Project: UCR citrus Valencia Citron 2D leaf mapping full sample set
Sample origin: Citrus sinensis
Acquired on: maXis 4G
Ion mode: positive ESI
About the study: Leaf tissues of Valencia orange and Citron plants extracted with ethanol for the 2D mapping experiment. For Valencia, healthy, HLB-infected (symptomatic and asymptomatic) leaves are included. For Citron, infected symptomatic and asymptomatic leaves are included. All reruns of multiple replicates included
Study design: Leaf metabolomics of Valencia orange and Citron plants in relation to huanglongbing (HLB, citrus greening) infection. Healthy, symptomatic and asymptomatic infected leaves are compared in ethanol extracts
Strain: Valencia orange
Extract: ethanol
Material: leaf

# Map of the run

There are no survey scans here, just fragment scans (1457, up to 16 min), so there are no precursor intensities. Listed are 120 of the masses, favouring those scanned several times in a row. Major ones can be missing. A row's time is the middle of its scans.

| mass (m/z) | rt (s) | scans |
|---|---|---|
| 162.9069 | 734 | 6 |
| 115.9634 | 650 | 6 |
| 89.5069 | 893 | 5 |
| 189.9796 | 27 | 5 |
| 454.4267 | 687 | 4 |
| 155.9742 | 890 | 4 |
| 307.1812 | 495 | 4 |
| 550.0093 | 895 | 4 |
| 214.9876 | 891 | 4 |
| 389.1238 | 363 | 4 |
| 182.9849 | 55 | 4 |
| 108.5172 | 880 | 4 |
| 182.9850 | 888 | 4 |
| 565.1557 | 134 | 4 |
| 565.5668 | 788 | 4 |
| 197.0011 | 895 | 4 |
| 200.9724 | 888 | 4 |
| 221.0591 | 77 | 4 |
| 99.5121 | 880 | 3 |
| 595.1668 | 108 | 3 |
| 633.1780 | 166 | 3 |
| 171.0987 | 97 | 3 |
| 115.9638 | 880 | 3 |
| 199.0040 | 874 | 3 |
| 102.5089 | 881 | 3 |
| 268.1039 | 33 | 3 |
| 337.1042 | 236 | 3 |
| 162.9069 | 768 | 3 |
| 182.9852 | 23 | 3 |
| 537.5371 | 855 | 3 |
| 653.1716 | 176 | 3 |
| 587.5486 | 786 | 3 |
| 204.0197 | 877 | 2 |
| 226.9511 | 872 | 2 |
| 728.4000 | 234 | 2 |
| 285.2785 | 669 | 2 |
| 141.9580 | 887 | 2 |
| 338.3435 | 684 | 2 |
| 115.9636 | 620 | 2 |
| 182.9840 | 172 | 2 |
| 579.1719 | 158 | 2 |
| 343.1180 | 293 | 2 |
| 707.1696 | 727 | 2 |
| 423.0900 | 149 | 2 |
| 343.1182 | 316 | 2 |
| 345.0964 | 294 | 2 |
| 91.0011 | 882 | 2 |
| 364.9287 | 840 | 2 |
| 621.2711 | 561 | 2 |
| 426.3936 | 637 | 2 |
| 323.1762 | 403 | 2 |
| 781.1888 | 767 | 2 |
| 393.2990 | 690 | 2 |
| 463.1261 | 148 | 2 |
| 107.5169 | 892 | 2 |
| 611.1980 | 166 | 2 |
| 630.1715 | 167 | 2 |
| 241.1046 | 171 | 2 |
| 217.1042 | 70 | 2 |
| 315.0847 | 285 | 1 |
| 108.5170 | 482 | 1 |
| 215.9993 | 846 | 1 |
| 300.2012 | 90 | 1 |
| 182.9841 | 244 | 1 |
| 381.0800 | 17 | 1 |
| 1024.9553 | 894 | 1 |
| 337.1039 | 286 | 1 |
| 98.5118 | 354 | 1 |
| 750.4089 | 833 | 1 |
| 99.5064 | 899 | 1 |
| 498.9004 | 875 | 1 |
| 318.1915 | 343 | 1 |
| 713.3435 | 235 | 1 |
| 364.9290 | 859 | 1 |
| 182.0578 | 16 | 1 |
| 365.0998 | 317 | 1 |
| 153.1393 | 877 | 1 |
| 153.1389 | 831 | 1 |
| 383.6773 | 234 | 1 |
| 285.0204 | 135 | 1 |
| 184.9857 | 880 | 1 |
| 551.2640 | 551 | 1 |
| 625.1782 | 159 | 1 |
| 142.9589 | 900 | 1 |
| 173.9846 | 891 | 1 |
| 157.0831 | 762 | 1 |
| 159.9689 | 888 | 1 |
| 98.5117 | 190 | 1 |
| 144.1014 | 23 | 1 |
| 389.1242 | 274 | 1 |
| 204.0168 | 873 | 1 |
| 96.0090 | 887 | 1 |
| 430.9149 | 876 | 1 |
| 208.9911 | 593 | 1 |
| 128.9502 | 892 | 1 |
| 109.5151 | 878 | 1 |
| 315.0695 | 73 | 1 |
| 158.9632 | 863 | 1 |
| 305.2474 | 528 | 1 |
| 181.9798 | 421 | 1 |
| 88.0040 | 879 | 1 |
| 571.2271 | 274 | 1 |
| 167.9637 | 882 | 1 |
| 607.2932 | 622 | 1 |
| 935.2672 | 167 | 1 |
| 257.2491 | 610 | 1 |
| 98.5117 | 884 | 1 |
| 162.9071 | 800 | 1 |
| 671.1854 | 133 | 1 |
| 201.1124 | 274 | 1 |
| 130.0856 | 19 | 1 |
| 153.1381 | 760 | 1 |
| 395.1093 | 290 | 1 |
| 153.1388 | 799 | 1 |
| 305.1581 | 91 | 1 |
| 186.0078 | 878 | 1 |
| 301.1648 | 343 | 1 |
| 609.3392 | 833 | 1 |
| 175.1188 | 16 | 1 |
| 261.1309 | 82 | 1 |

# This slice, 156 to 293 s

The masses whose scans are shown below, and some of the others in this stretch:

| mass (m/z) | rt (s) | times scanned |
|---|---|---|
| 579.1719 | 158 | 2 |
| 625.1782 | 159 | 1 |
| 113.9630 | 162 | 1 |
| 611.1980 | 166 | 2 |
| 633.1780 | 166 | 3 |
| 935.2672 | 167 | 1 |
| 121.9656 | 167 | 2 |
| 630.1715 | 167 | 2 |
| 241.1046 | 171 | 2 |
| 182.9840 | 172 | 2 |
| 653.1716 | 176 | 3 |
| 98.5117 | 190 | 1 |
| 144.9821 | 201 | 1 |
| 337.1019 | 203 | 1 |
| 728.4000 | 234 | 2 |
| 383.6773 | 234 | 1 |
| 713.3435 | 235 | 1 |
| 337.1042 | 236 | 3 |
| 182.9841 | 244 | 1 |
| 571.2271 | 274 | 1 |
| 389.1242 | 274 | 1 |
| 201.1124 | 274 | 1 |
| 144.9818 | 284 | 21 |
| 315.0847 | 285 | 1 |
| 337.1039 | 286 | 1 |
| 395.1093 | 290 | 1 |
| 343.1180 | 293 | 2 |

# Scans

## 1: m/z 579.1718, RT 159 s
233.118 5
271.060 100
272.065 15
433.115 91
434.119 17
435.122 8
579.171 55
Tentatively Isorhoifolin, CC1OC(OCC2OC(Oc3cc(O)c4c(=O)cc(-c5ccc(O)cc5)oc4c3)C(O)C(O)C2O)C(O)C(O)C1O or a related isomer (C27H30O14, [M+H]+).
Annotated peaks: 579.171: precursor; 433.115: C21H21O10+; 271.060: C15H11O5+; 233.118: C14H17O3+

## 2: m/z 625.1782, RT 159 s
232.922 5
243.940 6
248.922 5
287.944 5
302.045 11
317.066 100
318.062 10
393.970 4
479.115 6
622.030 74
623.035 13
Ion formula C28H33O16+; adduct and structure open. This scan alone may not settle the call.
Annotated peaks: 479.115: C22H23O12+; 317.066: C16H13O7+

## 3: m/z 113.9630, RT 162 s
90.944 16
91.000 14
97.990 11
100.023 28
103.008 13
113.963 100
Likely inorganic or metal-containing ion. This scan alone may not settle the call.

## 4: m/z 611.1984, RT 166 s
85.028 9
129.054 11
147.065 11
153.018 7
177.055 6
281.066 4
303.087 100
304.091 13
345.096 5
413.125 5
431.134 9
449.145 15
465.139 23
[M+H]+, C28H34O15, COc1ccc(C2CC(=O)c3c(O)cc(OC4OC(COC5OC(C)C(O)C(O)C5O)C(O)C(O)C4O)cc3O2)cc1O, Hesperidin [level 2] Could also be Neohesperidin (COc1ccc(C2CC(=O)c3c(O)cc(OC4OC(CO)C(O)C(O)C4OC4OC(C)C(O)C(O)C4O)cc3O2)cc1O). Compound class: Phenylpropanoids and polyketides > Flavonoids.
Annotated peaks: 465.139: C22H25O11+; 449.145: C22H25O10+; 431.134: C22H23O9+; 345.096: C18H17O7+; 303.087: C16H15O6+; 177.055: C10H9O3+; 153.018: C7H5O4+; 147.065: C6H11O4+; 129.054: C6H9O3+; 85.028: C4H5O2+

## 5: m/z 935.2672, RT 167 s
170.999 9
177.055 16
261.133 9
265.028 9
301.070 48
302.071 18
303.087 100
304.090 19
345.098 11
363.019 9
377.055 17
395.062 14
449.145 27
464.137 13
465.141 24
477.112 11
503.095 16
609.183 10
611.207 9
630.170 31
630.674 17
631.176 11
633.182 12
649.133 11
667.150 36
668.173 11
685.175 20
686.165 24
Ion formula probably C39H51O26+.
Annotated peaks: 685.175: C26H37O21+; 611.207: C32H35O12+; 503.095: C27H19O10+; 477.112: C33H17O4+; 377.055: C10H17O15+; 363.019: C12H11O13+; 345.098: C18H17O7+; 303.087: C16H15O6+; 301.070: C16H13O6+; 261.133: C12H21O6+; 177.055: C10H9O3+

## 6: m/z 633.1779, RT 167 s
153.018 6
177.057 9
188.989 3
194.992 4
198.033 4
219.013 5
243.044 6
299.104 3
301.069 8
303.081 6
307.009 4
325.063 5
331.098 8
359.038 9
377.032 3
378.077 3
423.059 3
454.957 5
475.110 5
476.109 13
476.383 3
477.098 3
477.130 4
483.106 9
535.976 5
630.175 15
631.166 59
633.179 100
Elutes with scan 4, and together they fit one molecule, C28H34O15, as [M+H]+ there and [M+Na]+ here. So this ion is probably C28H34NaO15+.

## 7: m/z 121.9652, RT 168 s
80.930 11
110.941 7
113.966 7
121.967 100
Likely inorganic or metal-containing ion.

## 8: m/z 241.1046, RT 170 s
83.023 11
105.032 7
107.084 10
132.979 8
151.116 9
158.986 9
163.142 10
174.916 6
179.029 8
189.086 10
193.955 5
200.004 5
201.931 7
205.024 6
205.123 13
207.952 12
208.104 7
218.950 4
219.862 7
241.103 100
Ion formula probably C10H18NaO5+. This ion alone may not settle the call.

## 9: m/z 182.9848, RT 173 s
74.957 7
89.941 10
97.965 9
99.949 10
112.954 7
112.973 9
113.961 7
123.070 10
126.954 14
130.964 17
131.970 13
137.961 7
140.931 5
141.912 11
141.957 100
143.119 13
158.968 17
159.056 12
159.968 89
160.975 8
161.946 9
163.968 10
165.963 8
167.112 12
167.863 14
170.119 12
Likely inorganic or metal-containing ion. This scan alone may not settle the call.

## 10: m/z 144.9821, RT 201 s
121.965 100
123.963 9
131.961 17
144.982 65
Likely inorganic or metal-containing ion.

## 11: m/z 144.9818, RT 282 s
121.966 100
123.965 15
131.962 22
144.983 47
Likely inorganic or metal-containing ion.

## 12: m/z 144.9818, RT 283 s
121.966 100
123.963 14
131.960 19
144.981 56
Likely inorganic or metal-containing ion.

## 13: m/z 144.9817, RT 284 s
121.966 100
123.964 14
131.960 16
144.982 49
Likely inorganic or metal-containing ion.

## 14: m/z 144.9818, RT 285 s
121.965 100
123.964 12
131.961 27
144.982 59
Likely inorganic or metal-containing ion.

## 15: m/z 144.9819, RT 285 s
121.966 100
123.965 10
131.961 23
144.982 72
Likely inorganic or metal-containing ion.

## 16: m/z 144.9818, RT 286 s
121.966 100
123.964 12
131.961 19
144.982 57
Likely inorganic or metal-containing ion.

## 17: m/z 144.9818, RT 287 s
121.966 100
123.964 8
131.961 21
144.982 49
Likely inorganic or metal-containing ion.

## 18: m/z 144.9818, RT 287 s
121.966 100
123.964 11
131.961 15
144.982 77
Likely inorganic or metal-containing ion.

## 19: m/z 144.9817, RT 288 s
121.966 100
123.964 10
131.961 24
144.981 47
Likely inorganic or metal-containing ion.

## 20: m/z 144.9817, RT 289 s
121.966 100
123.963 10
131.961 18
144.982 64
Likely inorganic or metal-containing ion.

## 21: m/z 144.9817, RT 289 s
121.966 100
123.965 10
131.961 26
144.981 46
Likely inorganic or metal-containing ion.

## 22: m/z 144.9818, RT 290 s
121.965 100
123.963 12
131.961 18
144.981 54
Likely inorganic or metal-containing ion.

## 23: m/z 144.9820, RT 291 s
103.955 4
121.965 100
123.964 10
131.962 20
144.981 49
Likely inorganic or metal-containing ion.

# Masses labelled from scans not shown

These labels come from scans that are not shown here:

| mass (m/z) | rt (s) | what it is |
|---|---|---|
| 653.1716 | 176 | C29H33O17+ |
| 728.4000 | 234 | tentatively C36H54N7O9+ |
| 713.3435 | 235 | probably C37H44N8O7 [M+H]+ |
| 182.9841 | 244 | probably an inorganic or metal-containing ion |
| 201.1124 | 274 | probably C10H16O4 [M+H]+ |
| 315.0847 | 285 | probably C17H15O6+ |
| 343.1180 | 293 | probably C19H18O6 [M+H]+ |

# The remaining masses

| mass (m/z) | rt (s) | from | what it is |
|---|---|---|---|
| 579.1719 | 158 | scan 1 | tentatively Isorhoifolin or an isomer, C27H30O14 [M+H]+ |
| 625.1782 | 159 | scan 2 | probably C28H33O16+ |
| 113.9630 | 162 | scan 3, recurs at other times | probably an inorganic or metal-containing ion (perhaps background, or a peak's tail) |
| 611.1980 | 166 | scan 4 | putatively Hesperidin or an isomer, C28H34O15 [M+H]+ |
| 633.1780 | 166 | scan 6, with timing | probably [M+Na]+ of the molecule that gives 611.1980 (putatively Hesperidin or an isomer) |
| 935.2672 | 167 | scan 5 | tentatively C39H51O26+ |
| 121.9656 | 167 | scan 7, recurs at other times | probably an inorganic or metal-containing ion (perhaps background, or a peak's tail) |
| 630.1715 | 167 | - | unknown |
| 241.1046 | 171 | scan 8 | tentatively C10H18NaO5+ |
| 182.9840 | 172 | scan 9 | probably an inorganic or metal-containing ion |
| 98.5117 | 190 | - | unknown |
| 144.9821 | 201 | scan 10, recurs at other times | probably an inorganic or metal-containing ion (perhaps background, or a peak's tail) |
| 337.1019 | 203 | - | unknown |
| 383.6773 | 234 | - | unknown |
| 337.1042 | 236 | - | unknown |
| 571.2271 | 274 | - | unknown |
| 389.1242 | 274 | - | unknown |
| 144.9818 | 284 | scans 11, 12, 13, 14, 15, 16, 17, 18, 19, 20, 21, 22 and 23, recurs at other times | probably an inorganic or metal-containing ion (perhaps background, or a peak's tail) |
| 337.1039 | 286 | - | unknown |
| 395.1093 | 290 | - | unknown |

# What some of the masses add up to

- At 166 s, 2 masses probably come from one molecule, putatively Hesperidin or an isomer (C28H34O15): 611.1980 [M+H]+ and 633.1780 [M+Na]+.